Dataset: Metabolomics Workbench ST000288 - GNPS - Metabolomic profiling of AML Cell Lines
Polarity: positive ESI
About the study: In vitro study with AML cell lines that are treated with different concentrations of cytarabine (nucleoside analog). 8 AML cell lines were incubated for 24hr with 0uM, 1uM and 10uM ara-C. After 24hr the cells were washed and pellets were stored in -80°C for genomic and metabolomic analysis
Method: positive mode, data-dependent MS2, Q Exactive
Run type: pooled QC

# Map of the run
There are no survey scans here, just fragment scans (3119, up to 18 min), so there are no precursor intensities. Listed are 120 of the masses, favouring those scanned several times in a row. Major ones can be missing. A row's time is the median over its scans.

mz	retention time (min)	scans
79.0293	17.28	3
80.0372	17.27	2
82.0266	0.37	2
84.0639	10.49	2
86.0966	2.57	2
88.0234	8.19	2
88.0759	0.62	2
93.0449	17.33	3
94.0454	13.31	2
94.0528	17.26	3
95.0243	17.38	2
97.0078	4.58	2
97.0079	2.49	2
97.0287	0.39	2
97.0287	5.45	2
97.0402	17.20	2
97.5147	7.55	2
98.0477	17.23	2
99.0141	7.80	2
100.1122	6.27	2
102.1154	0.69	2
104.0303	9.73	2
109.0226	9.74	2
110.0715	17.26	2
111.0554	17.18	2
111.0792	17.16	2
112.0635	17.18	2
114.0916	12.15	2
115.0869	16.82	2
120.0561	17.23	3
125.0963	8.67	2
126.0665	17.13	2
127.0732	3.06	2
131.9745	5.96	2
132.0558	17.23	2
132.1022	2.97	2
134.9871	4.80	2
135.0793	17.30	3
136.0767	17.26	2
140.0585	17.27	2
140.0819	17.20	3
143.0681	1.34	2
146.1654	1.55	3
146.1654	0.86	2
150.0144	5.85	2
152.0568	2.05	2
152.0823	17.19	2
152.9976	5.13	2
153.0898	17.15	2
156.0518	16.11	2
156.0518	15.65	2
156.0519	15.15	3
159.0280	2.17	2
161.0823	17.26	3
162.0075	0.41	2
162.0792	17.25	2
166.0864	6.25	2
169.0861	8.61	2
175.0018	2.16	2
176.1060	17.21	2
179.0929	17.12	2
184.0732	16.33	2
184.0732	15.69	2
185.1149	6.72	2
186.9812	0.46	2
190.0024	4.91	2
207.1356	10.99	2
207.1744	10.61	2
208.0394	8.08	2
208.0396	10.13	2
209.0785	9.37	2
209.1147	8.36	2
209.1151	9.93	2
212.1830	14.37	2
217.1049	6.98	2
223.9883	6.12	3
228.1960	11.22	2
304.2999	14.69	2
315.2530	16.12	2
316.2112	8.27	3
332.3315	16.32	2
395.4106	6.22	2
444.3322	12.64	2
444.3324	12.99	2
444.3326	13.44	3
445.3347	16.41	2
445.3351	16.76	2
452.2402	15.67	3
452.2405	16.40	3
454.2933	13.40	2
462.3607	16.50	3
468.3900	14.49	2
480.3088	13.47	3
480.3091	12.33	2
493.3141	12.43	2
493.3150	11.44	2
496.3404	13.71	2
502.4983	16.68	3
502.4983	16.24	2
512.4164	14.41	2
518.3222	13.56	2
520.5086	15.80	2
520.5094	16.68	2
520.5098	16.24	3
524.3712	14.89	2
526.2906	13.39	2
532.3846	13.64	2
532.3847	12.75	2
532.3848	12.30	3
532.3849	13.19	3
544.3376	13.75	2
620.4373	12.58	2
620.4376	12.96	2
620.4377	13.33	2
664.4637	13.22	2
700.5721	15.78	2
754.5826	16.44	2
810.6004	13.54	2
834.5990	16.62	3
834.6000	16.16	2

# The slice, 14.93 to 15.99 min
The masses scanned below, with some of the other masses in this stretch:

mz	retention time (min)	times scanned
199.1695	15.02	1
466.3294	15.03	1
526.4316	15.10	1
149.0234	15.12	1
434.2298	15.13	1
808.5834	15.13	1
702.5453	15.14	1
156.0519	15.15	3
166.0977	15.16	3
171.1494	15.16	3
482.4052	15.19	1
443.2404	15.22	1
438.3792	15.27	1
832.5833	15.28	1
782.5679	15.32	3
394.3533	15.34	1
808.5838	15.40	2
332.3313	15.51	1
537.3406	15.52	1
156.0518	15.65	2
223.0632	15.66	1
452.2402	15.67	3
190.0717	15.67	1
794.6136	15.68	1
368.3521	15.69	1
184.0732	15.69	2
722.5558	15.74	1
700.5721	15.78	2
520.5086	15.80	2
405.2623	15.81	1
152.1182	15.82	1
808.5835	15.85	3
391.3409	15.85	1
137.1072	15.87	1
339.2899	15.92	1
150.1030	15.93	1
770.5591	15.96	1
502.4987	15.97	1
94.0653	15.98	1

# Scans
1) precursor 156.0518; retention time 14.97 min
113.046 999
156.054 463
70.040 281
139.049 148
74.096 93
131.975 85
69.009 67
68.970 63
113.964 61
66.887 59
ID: Ion C4H6N5O2+, likely [M+H]+ of C4H5N5O2; structure open.
Assigned peaks: 69.009: C2HN2O+ (C2H5N3O lost)

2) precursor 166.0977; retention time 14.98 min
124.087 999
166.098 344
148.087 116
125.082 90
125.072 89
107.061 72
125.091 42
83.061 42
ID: Ion C8H12N3O+, likely [M+H]+ of C8H11N3O; structure open.
Assigned peaks: 166.098: precursor; 148.087: C8H10N3+ (H2O lost); 125.072: C6H9N2O+ (C2H3N lost); 124.087: C6H10N3+ (C2H2O lost); 107.061: C6H7N2+ (C2H5NO lost); 83.061: C4H7N2+ (C4H5NO lost)
Ranked candidates for C8H11N3O [M+H]+: N-(2,5-dimethylpyrimidin-4-yl)acetamide, CC(=O)Nc1nc(C)ncc1C (in silico) (9%); CC(=O)Nc1cnc(C)nc1C (in silico) (4%); CC(=O)Nc1nc(C)cnc1C (in silico) (4%); other (83%)

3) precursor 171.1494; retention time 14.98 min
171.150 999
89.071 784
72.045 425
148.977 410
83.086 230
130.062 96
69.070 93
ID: Ion C9H19N2O+, likely [M+H]+ of C9H18N2O; structure open.
Assigned peaks: 171.150: precursor; 89.071: C3H9N2O+ (C6H10 lost); 83.086: C6H11+ (C3H8N2O lost); 72.045: C3H6NO+ (C6H13N lost); 69.070: C5H9+
Ranked candidates for C9H18N2O [M+H]+: 3-Cyclohexyl-1,1-dimethylurea, CN(C)C(=O)NC1CCCCC1 (24%); other (76%)

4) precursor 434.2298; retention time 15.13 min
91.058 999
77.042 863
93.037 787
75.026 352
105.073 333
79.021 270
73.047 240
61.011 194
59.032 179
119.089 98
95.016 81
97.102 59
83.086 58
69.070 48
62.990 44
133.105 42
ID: Ranked ion formulas (unconfirmed): C23H36N3OS2+, score 0.09.

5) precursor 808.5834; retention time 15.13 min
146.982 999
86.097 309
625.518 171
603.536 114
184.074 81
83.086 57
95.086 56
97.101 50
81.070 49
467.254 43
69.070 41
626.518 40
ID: Ion C44H84NNaO8P+, likely [M+Na]+ of C44H84NO8P; structure open. Likely class: Glycerophospholipids.
Assigned peaks: 467.254: C23H41NaO6P+; 146.982: C2H5NaO4P+; 97.101: C7H13+; 95.086: C7H11+; 86.097: C5H12N+; 83.086: C6H11+; 81.070: C6H9+; 69.070: C5H9+

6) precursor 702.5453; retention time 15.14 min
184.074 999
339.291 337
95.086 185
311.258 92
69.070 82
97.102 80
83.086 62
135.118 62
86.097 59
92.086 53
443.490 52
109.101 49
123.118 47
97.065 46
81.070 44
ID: The ion is best explained as C39H77NO7P+.
Assigned peaks: 339.291: C21H39O3+; 311.258: C19H35O3+; 184.074: C5H15NO4P+; 135.118: C10H15+; 123.118: C9H15+; 109.101: C8H13+; 97.102: C7H13+; 97.065: C6H9O+; 95.086: C7H11+; 86.097: C5H12N+; 83.086: C6H11+; 81.070: C6H9+; 69.070: C5H9+

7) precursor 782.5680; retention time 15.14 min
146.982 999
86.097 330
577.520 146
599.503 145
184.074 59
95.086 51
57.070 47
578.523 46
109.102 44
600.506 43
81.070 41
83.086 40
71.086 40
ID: Lipid PC 34:1 (C42H82NO8P, [M+Na]+); chains and positions are not fixed.
Assigned peaks: 577.520: C37H69O4+; 146.982: C2H5NaO4P+; 109.102: C8H13+; 95.086: C7H11+; 86.097: C5H12N+; 83.086: C6H11+; 81.070: C6H9+; 71.086: C5H11+; 57.070: C4H9+

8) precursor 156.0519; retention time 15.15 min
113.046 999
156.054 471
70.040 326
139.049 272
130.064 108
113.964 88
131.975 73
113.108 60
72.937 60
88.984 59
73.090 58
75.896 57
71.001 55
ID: Ion formula probably C4H6N5O2+. This spectrum alone may not be enough to confirm it.
Ranked candidates for C4H5N5O2 [M+H]+: 2,4-diamino-5-nitroso-1H-pyrimidin-6-one, Nc1nc(N)c(N=O)c(=O)[nH]1 (24%); O=C1NC(=O)N2NC=NC2N1 (7%); other (69%)

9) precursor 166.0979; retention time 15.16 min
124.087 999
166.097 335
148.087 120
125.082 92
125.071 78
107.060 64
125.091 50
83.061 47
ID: Ion C8H12N3O+, likely [M+H]+ of C8H11N3O; structure open.
Assigned peaks: 166.097: precursor; 148.087: C8H10N3+ (H2O lost); 125.071: C6H9N2O+ (C2H3N lost); 124.087: C6H10N3+ (C2H2O lost); 107.060: C6H7N2+ (C2H5NO lost); 83.061: C4H7N2+ (C4H5NO lost)
Ranked candidates for C8H11N3O [M+H]+: N-(2,5-dimethylpyrimidin-4-yl)acetamide, CC(=O)Nc1nc(C)ncc1C (in silico) (9%); CC(=O)Nc1cnc(C)nc1C (in silico) (4%); CC(=O)Nc1nc(C)cnc1C (in silico) (4%); other (83%)

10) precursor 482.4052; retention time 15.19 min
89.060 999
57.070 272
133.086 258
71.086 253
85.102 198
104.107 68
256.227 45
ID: Ion C25H56NO7+, likely [M+NH4]+ of C25H52O7; structure open. Likely class: Organooxygen compounds.
Assigned peaks: 85.102: C6H13+; 71.086: C5H11+; 57.070: C4H9+

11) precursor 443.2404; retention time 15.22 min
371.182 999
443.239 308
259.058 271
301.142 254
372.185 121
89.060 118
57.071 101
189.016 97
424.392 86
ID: Ion C24H36NaO6+, likely [M+Na]+ of C24H36O6; structure open. Likely class: Benzene and substituted derivatives.
Assigned peaks: 443.239: precursor; 371.182: C20H28NaO5+ (C4H8O lost); 301.142: C16H22NaO4+; 259.058: C12H12NaO5+; 189.016: C8H6NaO4+; 57.071: C4H9+

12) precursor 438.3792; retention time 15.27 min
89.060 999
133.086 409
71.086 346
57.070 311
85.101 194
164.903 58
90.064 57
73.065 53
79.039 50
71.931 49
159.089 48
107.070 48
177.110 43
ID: Ion C23H52NO6+, likely [M+NH4]+ of C23H48O6; structure open. Likely class: Organooxygen compounds.
Assigned peaks: 107.070: C4H11O3+; 85.101: C6H13+; 79.039: C2H7O3+; 73.065: C4H9O+; 71.086: C5H11+; 57.070: C4H9+
Ranked candidates for C23H48O6 [M+NH4]+: 2-[2-[2-[2-(2-tridecoxyethoxy)ethoxy]ethoxy]ethoxy]ethanol, CCCCCCCCCCCCCOCCOCCOCCOCCOCCO (28%); other (72%)

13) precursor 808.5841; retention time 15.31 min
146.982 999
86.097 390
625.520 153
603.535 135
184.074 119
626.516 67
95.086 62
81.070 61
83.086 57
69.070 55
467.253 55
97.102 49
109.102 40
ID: Ion C44H84NNaO8P+, likely [M+Na]+ of C44H84NO8P; structure open. Likely class: Glycerophospholipids.
Assigned peaks: 467.253: C23H41NaO6P+; 146.982: C2H5NaO4P+; 109.102: C8H13+; 97.102: C7H13+; 95.086: C7H11+; 86.097: C5H12N+; 83.086: C6H11+; 81.070: C6H9+; 69.070: C5H9+

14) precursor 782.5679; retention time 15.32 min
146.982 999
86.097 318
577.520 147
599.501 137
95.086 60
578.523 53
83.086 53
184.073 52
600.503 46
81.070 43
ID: Lipid PC 34:1 (C42H82NO8P, [M+Na]+); chains and positions are not fixed.
Assigned peaks: 599.501: C37H68NaO4+; 146.982: C2H5NaO4P+; 95.086: C7H11+; 86.097: C5H12N+; 83.086: C6H11+; 81.070: C6H9+

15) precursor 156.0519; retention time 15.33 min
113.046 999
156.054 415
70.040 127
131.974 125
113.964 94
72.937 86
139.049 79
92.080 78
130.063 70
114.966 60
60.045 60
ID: Ion C4H6N5O2+, likely [M+H]+ of C4H5N5O2; structure open.
Assigned peaks: 60.045: C2H6NO+ (C2N4O lost)

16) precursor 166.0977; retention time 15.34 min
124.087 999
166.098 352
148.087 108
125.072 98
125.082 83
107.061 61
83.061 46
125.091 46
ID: Ion C8H12N3O+, likely [M+H]+ of C8H11N3O; structure open.
Assigned peaks: 166.098: precursor; 148.087: C8H10N3+ (H2O lost); 125.072: C6H9N2O+ (C2H3N lost); 124.087: C6H10N3+ (C2H2O lost); 107.061: C6H7N2+ (C2H5NO lost); 83.061: C4H7N2+ (C4H5NO lost)
Ranked candidates for C8H11N3O [M+H]+: N-(2,5-dimethylpyrimidin-4-yl)acetamide, CC(=O)Nc1nc(C)ncc1C (in silico) (9%); CC(=O)Nc1cnc(C)nc1C (in silico) (4%); CC(=O)Nc1nc(C)cnc1C (in silico) (4%); other (83%)

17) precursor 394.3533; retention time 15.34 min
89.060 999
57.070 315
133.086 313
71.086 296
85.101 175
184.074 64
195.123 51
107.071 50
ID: Ion C21H48NO5+, likely [M+NH4]+ of C21H44O5; structure open. Likely class: Organooxygen compounds.
Assigned peaks: 195.123: C8H19O5+; 107.071: C4H11O3+; 85.101: C6H13+; 71.086: C5H11+; 57.070: C4H9+

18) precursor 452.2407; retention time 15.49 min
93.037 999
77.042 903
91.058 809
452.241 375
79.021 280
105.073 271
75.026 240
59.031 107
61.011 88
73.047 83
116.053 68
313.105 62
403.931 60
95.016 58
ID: Ranked ion formulas (unconfirmed): C23H38N3O2S2+, score 0.60. Top candidate: [M+H]+ of C23H37N3O2S2. If C23H38N3O2S2+: assigned ions: 313.105 C14H21N2O2S2+, 116.053 C5H10NS+, 105.073 C5H13S+, 95.016 C2H7O2S+, 93.037 C3H9OS+, 91.058 C4H11S+, 79.021 C2H7OS+, 77.042 C3H9S+, 75.026 C3H7S+, 61.011 C2H5S+.

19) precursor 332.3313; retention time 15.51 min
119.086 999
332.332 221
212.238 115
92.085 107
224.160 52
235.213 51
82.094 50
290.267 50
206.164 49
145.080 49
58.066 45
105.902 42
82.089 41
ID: Ion formula C23H42N+; adduct and structure open. Likely class: Benzene and substituted derivatives. A better scan would help confirm this.
Assigned peaks: 332.332: precursor; 212.238: C14H30N+; 119.086: C9H11+; 58.066: C3H8N+
Ranked candidates for C23H42N [M]+: dodecyl-[(4-ethylphenyl)methyl]-dimethylazanium, CCCCCCCCCCCC[N+](C)(C)Cc1ccc(CC)cc1 (30%); dodecyl-[(3-ethylphenyl)methyl]-dimethylazanium, CCCCCCCCCCCC[N+](C)(C)Cc1cccc(CC)c1 (5%); dodecyl-[(2-ethylphenyl)methyl]-dimethylazanium, CCCCCCCCCCCC[N+](C)(C)Cc1ccccc1CC (4%); other (61%)

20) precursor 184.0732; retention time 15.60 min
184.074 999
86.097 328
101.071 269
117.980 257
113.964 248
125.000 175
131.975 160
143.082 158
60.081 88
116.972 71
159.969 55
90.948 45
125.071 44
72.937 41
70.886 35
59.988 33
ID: Ion formula C5H15NO4P+; adduct and structure open.

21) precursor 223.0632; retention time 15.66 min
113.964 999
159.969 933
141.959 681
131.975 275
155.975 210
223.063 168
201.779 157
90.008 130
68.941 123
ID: Likely inorganic or metal-containing ion.

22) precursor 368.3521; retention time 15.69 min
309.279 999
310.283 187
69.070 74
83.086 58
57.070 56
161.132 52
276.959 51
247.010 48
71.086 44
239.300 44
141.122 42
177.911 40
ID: Tentatively the lipid FA 18:1 ester of choline (C23H46NO2, [M]+).
Assigned peaks: 309.279: C20H37O2+ (C3H9N lost); 161.132: C12H17+; 83.086: C6H11+; 71.086: C5H11+; 69.070: C5H9+; 57.070: C4H9+

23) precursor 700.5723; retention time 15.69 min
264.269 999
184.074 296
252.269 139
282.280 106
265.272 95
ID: HexCer 18:1;O2/16:0, C40H77NO8, [M+H]+; hexosylceramide by its class-specific fragments.
Assigned peaks: 282.280: C18H36NO+; 264.269: C18H34N+; 252.269: C17H34N+

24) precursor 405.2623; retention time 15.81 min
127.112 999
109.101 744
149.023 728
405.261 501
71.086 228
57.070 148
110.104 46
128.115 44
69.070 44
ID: Ranked ion formulas (unconfirmed): C24H37O5+, score 0.41.

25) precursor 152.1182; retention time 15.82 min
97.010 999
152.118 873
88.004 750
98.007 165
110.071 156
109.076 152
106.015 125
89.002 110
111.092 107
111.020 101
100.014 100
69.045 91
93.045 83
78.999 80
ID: Ion formula probably C8H14N3+. This spectrum alone may not be enough to confirm it. Some main peaks are unassigned, so the spectrum may be mixed.

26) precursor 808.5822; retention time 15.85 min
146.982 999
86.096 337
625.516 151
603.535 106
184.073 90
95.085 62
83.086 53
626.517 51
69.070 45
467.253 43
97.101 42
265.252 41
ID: Ion C44H84NNaO8P+, likely [M+Na]+ of C44H84NO8P; structure open. Likely class: Glycerophospholipids.
Assigned peaks: 467.253: C23H41NaO6P+; 265.252: C16H34NaO+; 146.982: C2H5NaO4P+; 97.101: C7H13+; 95.085: C7H11+; 86.096: C5H12N+; 83.086: C6H11+; 69.070: C5H9+

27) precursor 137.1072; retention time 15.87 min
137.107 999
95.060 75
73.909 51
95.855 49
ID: Ion C8H13N2+, likely [M+H]+ of C8H12N2; structure open.

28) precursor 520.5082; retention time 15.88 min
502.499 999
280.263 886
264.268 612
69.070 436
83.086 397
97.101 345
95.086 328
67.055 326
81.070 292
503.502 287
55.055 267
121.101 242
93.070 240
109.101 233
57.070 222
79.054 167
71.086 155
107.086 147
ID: Level 3: Cer 18:1;O2/16:0 | C34H67NO3 | [M+H-H2O]+. Double-bond positions are not determined.
Assigned peaks: 502.499: C34H64NO+ (H2O lost); 280.263: C18H34NO+; 264.268: C18H34N+; 121.101: C9H13+; 109.101: C8H13+; 107.086: C8H11+; 97.101: C7H13+; 95.086: C7H11+; 93.070: C7H9+; 83.086: C6H11+; 81.070: C6H9+; 79.054: C6H7+; 71.086: C5H11+; 69.070: C5H9+; 67.055: C5H7+; 57.070: C4H9+; 55.055: C4H7+

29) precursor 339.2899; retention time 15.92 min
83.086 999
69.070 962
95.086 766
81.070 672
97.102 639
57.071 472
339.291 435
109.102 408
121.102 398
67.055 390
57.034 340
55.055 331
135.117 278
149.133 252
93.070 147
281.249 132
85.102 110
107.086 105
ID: Ion C21H39O3+, likely [M+H-H2O]+ of C21H40O4; structure open. Likely class: Glycerolipids.
Assigned peaks: 339.291: precursor; 281.249: C18H33O2+ (C3H6O lost); 149.133: C11H17+; 135.117: C10H15+; 121.102: C9H13+; 109.102: C8H13+; 107.086: C8H11+; 97.102: C7H13+; 95.086: C7H11+; 93.070: C7H9+; 85.102: C6H13+; 83.086: C6H11+; 81.070: C6H9+; 69.070: C5H9+; 67.055: C5H7+; 57.071: C4H9+; 57.034: C3H5O+; 55.055: C4H7+

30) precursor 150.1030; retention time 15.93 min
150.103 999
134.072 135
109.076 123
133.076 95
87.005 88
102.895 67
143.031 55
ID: Ion formula C8H12N3+; adduct and structure open.
Assigned peaks: 150.103: precursor; 134.072: C7H8N3+ (CH4 lost); 133.076: C8H9N2+ (NH3 lost); 109.076: C6H9N2+ (C2H3N lost)

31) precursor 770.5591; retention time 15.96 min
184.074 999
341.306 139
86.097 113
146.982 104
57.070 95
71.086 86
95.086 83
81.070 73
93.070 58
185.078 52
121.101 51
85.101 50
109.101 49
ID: Unknown.

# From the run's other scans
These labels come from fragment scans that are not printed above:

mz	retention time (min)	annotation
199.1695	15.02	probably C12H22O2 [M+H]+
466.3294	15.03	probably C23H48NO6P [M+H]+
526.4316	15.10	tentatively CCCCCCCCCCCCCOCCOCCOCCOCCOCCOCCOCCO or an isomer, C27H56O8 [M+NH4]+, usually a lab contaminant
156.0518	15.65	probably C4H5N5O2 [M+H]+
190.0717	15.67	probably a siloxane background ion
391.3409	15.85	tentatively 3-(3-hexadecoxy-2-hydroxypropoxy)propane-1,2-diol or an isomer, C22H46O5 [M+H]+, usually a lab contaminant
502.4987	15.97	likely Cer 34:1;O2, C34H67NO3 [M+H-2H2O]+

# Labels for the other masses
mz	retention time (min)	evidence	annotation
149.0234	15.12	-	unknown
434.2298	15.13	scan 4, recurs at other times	unknown (perhaps background, or a peak's tail)
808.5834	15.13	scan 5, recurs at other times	probably C44H84NO8P [M+Na]+ (perhaps background, or a peak's tail)
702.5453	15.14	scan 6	C39H77NO7P+
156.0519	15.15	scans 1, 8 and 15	probably C4H5N5O2 [M+H]+
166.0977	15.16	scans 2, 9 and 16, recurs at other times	probably C8H11N3O [M+H]+ (perhaps background, or a peak's tail)
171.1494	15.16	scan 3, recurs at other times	probably C9H18N2O [M+H]+ (perhaps background, or a peak's tail)
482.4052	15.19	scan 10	probably C25H52O7 [M+NH4]+
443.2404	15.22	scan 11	probably C24H36O6 [M+Na]+
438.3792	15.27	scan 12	probably C23H48O6 [M+NH4]+
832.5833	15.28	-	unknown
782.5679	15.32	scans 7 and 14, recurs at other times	PC 34:1, C42H82NO8P [M+Na]+ (perhaps background, or a peak's tail)
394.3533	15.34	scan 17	probably C21H44O5 [M+NH4]+
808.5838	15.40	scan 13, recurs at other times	probably C44H84NO8P [M+Na]+ (perhaps background, or a peak's tail)
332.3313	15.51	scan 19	probably C23H42N+
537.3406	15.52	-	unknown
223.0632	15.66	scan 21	probably an inorganic or metal-containing ion
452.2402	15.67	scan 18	unknown
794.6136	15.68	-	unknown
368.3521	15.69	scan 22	tentatively FA 18:1 ester of choline, C23H46NO2 [M]+
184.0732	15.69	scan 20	probably C5H15NO4P+
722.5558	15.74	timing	probably [M+Na]+ of the molecule that gives 700.5721 (HexCer 18:1;O2/16:0)
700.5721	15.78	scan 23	HexCer 18:1;O2/16:0, C40H77NO8 [M+H]+
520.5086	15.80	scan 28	Cer 18:1;O2/16:0, C34H67NO3 [M+H-H2O]+
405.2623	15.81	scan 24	unknown
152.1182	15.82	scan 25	tentatively C8H14N3+ (the spectrum may be mixed)
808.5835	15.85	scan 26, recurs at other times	probably C44H84NO8P [M+Na]+ (perhaps background, or a peak's tail)
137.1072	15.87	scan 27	probably C8H12N2 [M+H]+
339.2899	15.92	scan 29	probably C21H40O4 [M+H-H2O]+
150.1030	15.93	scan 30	C8H12N3+
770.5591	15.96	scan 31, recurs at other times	unknown (perhaps background, or a peak's tail)
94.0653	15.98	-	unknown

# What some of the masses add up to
- At 15.78 min, 2 masses probably come from one molecule, HexCer 18:1;O2/16:0 (C40H77NO8): 700.5721 [M+H]+ and 722.5558 [M+Na]+.